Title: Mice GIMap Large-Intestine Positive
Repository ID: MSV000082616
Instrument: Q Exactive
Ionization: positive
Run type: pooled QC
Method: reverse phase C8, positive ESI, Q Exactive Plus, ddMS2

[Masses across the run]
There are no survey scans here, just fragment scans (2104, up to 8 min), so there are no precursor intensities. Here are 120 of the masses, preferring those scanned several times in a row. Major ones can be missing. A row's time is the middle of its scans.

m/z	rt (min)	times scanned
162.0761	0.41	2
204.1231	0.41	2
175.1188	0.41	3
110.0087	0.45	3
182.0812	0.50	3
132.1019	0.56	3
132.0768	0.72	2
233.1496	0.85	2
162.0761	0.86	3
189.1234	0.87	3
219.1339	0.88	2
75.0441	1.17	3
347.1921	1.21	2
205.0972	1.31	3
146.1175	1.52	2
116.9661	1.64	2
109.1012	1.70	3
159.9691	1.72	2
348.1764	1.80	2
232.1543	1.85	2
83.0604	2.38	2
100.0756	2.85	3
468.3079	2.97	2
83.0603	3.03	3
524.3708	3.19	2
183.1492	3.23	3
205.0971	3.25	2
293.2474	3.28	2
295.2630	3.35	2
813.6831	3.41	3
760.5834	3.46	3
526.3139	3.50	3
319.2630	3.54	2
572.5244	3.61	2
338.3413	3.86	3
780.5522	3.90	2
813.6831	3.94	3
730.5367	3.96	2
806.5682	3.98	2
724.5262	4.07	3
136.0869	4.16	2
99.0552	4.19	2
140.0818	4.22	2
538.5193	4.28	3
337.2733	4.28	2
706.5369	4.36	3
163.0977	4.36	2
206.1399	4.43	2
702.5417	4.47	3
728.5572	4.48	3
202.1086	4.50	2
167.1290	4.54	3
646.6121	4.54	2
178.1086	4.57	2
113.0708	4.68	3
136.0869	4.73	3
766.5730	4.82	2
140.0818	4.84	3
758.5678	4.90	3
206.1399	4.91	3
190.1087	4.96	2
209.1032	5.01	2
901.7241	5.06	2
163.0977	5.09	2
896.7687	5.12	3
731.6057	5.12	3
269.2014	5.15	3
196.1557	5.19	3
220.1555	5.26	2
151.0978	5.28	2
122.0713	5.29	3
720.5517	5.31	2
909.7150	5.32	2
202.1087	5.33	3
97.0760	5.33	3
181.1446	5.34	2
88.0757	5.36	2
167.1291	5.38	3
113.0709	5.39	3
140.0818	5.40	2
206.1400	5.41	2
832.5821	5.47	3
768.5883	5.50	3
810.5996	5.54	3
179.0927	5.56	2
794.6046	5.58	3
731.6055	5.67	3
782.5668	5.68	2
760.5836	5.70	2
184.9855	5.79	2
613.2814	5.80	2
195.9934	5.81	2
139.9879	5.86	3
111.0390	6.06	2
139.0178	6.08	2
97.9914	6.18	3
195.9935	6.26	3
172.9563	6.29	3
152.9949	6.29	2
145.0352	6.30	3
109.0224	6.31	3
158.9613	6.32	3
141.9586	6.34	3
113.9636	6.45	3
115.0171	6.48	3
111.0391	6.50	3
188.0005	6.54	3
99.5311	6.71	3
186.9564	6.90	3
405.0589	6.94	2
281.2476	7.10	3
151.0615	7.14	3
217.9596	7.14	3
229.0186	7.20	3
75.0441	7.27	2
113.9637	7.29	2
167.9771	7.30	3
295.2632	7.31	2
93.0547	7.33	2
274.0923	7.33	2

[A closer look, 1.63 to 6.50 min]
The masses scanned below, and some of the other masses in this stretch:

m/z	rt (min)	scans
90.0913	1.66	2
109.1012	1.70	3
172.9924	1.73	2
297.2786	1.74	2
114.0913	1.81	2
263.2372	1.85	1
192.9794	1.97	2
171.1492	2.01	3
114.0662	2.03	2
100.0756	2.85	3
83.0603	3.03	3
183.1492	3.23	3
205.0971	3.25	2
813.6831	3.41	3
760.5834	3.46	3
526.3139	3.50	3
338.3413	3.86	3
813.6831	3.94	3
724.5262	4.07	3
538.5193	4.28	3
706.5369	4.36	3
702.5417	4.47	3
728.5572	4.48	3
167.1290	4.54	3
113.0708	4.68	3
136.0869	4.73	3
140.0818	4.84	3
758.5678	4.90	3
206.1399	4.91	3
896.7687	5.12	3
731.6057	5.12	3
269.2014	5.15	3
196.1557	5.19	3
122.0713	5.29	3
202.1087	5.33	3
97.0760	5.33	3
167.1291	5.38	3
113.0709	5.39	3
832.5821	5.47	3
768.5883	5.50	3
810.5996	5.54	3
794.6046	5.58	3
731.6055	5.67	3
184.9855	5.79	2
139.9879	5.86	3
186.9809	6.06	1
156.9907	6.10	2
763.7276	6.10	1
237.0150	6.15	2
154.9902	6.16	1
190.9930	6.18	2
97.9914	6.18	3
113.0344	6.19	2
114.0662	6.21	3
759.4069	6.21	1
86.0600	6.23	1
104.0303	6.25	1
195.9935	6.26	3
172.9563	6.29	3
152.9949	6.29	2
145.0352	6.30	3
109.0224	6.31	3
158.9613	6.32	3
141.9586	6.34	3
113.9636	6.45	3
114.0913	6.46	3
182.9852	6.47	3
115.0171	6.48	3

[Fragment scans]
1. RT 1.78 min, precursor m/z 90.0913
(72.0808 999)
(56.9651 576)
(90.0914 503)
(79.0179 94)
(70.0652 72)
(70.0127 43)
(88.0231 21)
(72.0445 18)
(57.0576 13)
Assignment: [M+H]+ of C4H11NO; a weak lead is Dimethylethanolamine, CN(C)CCO or something close to it.
Annotated peaks:
- 90.0914 C4H12NO+ (precursor)
- 72.0808 C4H10N+ (loss of H2O)
Possible structures for C4H11NO [M+H]+ (probability):
- 0.49 Dimethylethanolamine, CN(C)CCO
- 0.51 other

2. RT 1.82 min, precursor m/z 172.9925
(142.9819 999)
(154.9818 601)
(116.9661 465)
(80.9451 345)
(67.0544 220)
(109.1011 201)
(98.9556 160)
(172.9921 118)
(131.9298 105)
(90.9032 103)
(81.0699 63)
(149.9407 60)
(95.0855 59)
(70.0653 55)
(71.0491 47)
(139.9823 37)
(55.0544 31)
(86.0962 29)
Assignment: Losses from the precursor: H2O to 154.9818, CH2O to 142.9819.

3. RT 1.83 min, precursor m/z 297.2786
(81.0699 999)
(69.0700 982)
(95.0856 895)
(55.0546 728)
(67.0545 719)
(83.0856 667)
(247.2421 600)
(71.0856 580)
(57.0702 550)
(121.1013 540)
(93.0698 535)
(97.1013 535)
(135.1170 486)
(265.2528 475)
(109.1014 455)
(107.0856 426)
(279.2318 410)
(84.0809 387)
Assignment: Losses from the precursor: CH4O to 265.2528. Fragments with one fitting formula: 109.1014 C8H13+, 97.1013 C7H13+, 95.0856 C7H11+, 93.0698 C7H9+, 84.0809 C5H10N+, 83.0856 C6H11+, 81.0699 C6H9+, 71.0856 C5H11+, 69.0700 C5H9+, 67.0545 C5H7+, 57.0702 C4H9+, 55.0546 C4H7+.

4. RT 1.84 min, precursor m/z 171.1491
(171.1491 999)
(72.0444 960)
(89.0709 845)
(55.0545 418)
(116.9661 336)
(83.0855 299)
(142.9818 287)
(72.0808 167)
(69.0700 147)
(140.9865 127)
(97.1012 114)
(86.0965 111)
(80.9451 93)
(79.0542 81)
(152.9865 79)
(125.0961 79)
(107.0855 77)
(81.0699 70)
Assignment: Ion C9H19N2O+, likely [M+H]+ of C9H18N2O; structure open.
Annotated peaks:
- 171.1491 C9H19N2O+ (precursor)
- 125.0961 C8H13O+ (loss of CH6N2)
- 107.0855 C8H11+
- 97.1012 C7H13+ (loss of C2H6N2O)
- 89.0709 C3H9N2O+ (loss of C6H10)
- 86.0965 C5H12N+ (loss of C4H7NO)
- 83.0855 C6H11+ (loss of C3H8N2O)
- 81.0699 C6H9+ (loss of C3H10N2O)
- 79.0542 C6H7+
- 72.0808 C4H10N+ (loss of C5H9NO)
- 72.0444 C3H6NO+ (loss of C6H13N)
- 69.0700 C5H9+
- 55.0545 C4H7+
Possible structures for C9H18N2O [M+H]+ (probability):
- 0.31 3-Cyclohexyl-1,1-dimethylurea, CN(C)C(=O)NC1CCCCC1
- 0.06 [(E)-hex-2-enyl] N,N-dimethylcarbamimidate, CCCC=CCOC(=N)N(C)C
- 0.63 other

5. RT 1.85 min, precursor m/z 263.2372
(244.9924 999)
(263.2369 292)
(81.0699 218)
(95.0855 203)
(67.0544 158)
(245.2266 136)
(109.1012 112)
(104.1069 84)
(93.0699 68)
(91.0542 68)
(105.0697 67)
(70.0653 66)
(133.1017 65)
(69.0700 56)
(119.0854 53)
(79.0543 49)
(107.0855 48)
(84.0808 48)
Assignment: The ion is C18H31O+.

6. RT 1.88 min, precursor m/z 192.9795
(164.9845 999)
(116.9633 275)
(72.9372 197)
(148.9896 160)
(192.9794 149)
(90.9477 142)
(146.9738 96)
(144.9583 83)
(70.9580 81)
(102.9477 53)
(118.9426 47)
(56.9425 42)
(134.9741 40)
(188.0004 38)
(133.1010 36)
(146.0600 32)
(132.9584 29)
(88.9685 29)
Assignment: Reads as iron adduct ion (FeC4H9O5+).

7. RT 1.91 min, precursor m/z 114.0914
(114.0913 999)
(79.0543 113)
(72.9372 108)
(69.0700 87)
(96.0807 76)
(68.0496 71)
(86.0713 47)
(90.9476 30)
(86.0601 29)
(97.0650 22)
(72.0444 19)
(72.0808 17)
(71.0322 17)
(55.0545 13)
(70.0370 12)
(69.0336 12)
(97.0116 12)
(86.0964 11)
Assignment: [M+H]+ of C6H11NO; best candidate, uncertain: Caprolactam, OC1=NCCCCC1.
Annotated peaks:
- 114.0913 C6H12NO+ (precursor)
- 97.0650 C6H9O+ (loss of NH3)
- 96.0807 C6H10N+ (loss of H2O)
- 86.0964 C5H12N+ (loss of CO)
- 86.0601 C4H8NO+ (loss of C2H4)
- 79.0543 C6H7+ (loss of H2O + NH3)
- 72.0808 C4H10N+ (loss of C2H2O)
- 72.0444 C3H6NO+ (loss of C3H6)
- 69.0700 C5H9+ (loss of CH3NO)
- 69.0336 C4H5O+ (loss of C2H7N)
- 68.0496 C4H6N+ (loss of C2H6O)
- 55.0545 C4H7+ (loss of C2H5NO)
Possible structures (probability):
- 0.68 Caprolactam, OC1=NCCCCC1 as [M+H]+
- 0.04 Aminocaproic acid, NCCCCCC(=O)O as [M+H-H2O]+
- 0.28 other

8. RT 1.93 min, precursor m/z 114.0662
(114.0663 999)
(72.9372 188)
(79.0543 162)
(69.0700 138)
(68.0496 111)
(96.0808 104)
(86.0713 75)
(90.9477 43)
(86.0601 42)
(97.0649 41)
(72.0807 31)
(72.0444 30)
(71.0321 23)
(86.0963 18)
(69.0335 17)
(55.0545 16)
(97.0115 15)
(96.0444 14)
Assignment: The ion is C4H8N3O+.

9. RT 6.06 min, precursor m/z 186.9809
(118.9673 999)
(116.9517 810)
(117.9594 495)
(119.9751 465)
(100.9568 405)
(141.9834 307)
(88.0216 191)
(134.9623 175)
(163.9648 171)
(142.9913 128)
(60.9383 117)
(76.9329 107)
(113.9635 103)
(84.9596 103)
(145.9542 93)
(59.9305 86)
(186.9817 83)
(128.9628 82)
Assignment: Likely inorganic or metal-containing ion.

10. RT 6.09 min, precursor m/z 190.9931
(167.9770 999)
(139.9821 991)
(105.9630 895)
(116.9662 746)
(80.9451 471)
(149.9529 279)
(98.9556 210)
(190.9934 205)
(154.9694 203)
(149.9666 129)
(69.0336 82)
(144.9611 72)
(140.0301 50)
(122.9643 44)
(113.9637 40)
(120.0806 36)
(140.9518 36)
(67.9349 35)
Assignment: Likely inorganic or metal-containing ion.

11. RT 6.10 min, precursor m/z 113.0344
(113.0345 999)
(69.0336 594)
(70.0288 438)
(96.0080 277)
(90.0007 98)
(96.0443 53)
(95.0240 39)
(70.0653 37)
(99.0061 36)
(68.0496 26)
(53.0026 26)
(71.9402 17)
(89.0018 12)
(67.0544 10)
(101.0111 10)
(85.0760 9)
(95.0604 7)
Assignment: The ion is C4H5N2O2+. Class: Diazines.
Annotated peaks:
- 113.0345 C4H5N2O2+ (precursor)
- 96.0080 C4H2NO2+ (loss of NH3)
- 95.0240 C4H3N2O+ (loss of H2O)
- 70.0288 C3H4NO+ (loss of HNCO)
- 53.0026 C3HO+ (loss of CH4N2O)

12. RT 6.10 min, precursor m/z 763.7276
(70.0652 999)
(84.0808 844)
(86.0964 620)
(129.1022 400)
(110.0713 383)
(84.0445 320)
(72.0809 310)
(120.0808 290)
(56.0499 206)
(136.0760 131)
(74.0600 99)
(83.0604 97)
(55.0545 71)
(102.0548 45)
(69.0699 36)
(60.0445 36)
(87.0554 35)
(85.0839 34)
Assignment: Fragments with one fitting formula: 136.0760 C8H10NO+, 129.1022 C6H13N2O+, 120.0808 C8H10N+, 110.0713 C5H8N3+, 86.0964 C5H12N+, 84.0808 C5H10N+, 84.0445 C4H6NO+, 83.0604 C4H7N2+, 74.0600 C3H8NO+, 72.0809 C4H10N+, 70.0652 C4H8N+, 56.0499 C3H6N+, 55.0545 C4H7+.

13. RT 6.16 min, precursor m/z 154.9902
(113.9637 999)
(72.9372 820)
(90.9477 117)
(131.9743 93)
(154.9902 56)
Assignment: Likely inorganic or metal-containing ion.

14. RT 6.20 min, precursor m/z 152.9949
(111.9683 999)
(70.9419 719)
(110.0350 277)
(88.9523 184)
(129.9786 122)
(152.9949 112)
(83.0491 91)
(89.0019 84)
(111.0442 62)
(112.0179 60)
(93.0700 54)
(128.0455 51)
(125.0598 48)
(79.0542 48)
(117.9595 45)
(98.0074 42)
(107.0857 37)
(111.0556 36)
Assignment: Likely inorganic or metal-containing ion. This scan alone may not settle the call.

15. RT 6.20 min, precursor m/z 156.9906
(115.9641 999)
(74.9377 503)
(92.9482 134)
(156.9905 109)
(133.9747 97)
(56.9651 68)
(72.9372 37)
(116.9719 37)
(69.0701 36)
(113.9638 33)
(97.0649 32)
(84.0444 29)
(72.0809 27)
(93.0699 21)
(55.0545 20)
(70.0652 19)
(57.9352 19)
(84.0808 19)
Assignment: Likely inorganic or metal-containing ion.

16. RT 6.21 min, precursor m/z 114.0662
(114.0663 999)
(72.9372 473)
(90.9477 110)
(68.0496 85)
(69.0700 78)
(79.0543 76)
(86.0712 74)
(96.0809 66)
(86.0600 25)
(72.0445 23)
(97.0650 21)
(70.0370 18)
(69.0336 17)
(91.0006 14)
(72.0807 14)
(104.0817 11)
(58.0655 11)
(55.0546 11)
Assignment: Tentative composition C4H8N3O+.

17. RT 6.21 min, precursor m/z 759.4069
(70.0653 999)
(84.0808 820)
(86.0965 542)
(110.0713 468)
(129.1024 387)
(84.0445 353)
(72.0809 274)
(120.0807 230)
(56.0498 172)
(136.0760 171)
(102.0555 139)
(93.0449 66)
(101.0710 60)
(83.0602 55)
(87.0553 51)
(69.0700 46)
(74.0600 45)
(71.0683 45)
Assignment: Fragments with one fitting formula: 136.0760 C8H10NO+, 129.1024 C6H13N2O+, 120.0807 C8H10N+, 110.0713 C5H8N3+, 102.0555 C4H8NO2+, 101.0710 C4H9N2O+, 93.0449 C5H5N2+, 87.0553 C3H7N2O+, 86.0965 C5H12N+, 84.0808 C5H10N+, 84.0445 C4H6NO+, 83.0602 C4H7N2+, 72.0809 C4H10N+, 70.0653 C4H8N+, 56.0498 C3H6N+. Formula candidates: C41H55N6O8+, score 0.10.

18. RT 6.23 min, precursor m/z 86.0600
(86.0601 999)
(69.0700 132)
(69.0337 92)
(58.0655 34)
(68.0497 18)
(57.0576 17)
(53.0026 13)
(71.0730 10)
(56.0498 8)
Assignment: Ion C4H8NO+, likely [M+H]+ of C4H7NO; structure open.
Annotated peaks:
- 86.0601 C4H8NO+ (precursor)
- 69.0337 C4H5O+ (loss of NH3)
- 68.0497 C4H6N+ (loss of H2O)
- 58.0655 C3H8N+ (loss of CO)
- 56.0498 C3H6N+ (loss of CH2O)
Possible structures (probability):
- 0.08 2-Pyrrolidinone, OC1=NCCC1 as [M+H]+
- 0.04 gamma-Aminobutyric acid, NCCCC(=O)O as [M+H-H2O]+
- 0.88 other

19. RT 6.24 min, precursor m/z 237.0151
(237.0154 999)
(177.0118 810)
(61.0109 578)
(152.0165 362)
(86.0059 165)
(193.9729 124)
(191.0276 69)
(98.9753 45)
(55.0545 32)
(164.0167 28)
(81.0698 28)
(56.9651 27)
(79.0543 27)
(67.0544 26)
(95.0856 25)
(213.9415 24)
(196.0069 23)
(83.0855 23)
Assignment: [M+H]+ of C10H8N2OS2; best candidate, uncertain: 2-(4,5-dihydro-1,3-thiazol-2-yl)-1,3-benzothiazol-6-ol, Oc1ccc2nc(C3=NCCS3)sc2c1. Class: Benzothiazoles.
Annotated peaks:
- 237.0154 C10H9N2OS2+ (precursor)
- 191.0276 C9H7N2OS+ (loss of CH2S)
- 177.0118 C8H5N2OS+ (loss of C2H4S)
- 152.0165 C7H6NOS+ (loss of C3H3NS)
- 86.0059 C3H4NS+
- 61.0109 C2H5S+
Possible structures for C10H8N2OS2 [M+H]+ (probability):
- 0.52 2-(4,5-dihydro-1,3-thiazol-2-yl)-1,3-benzothiazol-6-ol, Oc1ccc2nc(C3=NCCS3)sc2c1
- 0.04 2-(4,5-dihydro-1,3-thiazol-2-yl)-1,2-benzothiazol-3-one, O=c1c2ccccc2sn1C1=NCCS1
- 0.04 2-(4,5-dihydro-1,3-thiazol-2-yl)-1,3-benzothiazol-4-ol, Oc1cccc2sc(C3=NCCS3)nc12
- 0.40 other

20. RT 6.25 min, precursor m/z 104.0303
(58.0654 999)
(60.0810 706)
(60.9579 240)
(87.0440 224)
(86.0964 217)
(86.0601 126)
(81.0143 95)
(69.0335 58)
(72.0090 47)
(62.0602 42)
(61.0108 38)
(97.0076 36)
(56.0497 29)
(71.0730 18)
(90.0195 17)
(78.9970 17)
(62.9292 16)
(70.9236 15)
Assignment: No annotation.

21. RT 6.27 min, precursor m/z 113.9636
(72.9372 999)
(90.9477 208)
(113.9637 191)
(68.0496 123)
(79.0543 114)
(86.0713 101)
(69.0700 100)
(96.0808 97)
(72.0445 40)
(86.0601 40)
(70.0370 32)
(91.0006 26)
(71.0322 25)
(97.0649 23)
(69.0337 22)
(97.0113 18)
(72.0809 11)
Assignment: Reads as iron adduct ion (FeC2H4NO+).

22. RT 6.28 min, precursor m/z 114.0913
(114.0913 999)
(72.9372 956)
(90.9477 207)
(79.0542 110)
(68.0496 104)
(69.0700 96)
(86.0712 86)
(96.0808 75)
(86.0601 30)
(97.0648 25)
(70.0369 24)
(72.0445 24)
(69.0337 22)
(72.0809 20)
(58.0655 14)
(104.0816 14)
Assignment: Tentative composition C6H12NO+. Possibly formed in the source.

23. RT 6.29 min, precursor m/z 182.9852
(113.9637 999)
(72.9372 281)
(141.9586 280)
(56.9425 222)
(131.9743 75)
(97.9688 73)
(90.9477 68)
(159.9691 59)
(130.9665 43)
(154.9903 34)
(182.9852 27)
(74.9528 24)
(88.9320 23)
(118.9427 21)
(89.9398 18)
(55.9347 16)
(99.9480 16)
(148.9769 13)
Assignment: Likely inorganic or metal-containing ion.

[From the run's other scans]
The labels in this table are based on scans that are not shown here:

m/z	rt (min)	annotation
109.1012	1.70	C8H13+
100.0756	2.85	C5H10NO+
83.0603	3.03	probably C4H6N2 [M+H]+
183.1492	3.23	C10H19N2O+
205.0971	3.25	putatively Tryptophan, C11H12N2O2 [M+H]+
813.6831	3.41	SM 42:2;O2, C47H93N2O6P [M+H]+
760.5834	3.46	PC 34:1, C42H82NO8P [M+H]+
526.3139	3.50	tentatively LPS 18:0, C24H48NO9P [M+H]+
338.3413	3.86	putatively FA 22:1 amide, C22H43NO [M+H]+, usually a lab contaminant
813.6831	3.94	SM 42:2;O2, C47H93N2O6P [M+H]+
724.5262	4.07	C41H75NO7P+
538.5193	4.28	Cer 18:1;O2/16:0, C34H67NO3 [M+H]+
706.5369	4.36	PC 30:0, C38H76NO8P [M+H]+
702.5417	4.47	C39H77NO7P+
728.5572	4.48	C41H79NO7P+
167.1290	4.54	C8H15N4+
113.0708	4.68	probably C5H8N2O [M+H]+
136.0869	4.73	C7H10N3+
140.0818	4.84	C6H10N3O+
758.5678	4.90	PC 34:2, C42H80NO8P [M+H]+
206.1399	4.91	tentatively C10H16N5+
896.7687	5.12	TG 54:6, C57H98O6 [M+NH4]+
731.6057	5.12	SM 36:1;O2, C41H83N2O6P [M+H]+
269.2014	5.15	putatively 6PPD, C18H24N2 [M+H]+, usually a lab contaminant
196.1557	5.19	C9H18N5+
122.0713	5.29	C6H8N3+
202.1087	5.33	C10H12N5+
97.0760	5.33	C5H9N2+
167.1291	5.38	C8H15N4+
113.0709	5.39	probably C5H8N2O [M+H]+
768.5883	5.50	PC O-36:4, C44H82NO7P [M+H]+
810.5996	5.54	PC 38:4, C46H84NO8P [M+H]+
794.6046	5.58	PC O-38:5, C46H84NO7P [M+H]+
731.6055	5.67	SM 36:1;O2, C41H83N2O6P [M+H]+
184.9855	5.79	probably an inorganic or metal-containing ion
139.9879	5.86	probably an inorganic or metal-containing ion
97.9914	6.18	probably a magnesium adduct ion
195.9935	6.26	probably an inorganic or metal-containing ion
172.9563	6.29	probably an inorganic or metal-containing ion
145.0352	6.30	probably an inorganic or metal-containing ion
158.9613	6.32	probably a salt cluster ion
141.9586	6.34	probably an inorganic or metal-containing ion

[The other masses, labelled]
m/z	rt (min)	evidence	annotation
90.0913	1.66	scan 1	tentatively Dimethylethanolamine or an isomer, C4H11NO [M+H]+
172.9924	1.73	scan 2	unassigned
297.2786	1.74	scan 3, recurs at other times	unassigned (perhaps background, or a peak's tail)
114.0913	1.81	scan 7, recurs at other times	tentatively Caprolactam, C6H11NO [M+H]+, usually a lab contaminant (perhaps background, or a peak's tail)
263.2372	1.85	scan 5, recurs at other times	probably C18H31O+ (perhaps background, or a peak's tail)
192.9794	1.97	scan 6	probably an iron adduct ion
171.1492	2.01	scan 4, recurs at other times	probably C9H18N2O [M+H]+ (perhaps background, or a peak's tail)
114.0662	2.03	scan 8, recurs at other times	probably C4H8N3O+ (perhaps background, or a peak's tail)
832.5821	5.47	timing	probably [M+Na]+ of the molecule that gives 810.5996 (PC 38:4)
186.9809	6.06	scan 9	probably an inorganic or metal-containing ion
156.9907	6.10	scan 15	probably an inorganic or metal-containing ion
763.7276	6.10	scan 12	unassigned
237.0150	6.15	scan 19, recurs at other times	tentatively 2-(4,5-dihydro-1,3-thiazol-2-yl)-1,3-benzothiazol-6-ol, C10H8N2OS2 [M+H]+ (perhaps background, or a peak's tail)
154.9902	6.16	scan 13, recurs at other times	probably an inorganic or metal-containing ion (perhaps background, or a peak's tail)
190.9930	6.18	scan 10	probably an inorganic or metal-containing ion
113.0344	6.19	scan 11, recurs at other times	C4H5N2O2+ (perhaps background, or a peak's tail)
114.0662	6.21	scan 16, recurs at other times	tentatively C4H8N3O+ (perhaps background, or a peak's tail)
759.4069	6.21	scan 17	unassigned
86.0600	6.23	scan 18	probably C4H7NO [M+H]+
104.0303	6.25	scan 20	unassigned
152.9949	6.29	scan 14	probably an inorganic or metal-containing ion
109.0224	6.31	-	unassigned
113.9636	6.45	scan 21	probably an iron adduct ion
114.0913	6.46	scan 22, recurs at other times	tentatively C6H12NO+ (perhaps background, or a peak's tail)
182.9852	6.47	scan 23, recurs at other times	probably an inorganic or metal-containing ion (perhaps background, or a peak's tail)
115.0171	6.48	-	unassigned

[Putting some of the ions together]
- At 5.54 min, 2 masses probably come from one molecule, PC 38:4 (C46H84NO8P): 810.5996 [M+H]+ and 832.5821 [M+Na]+.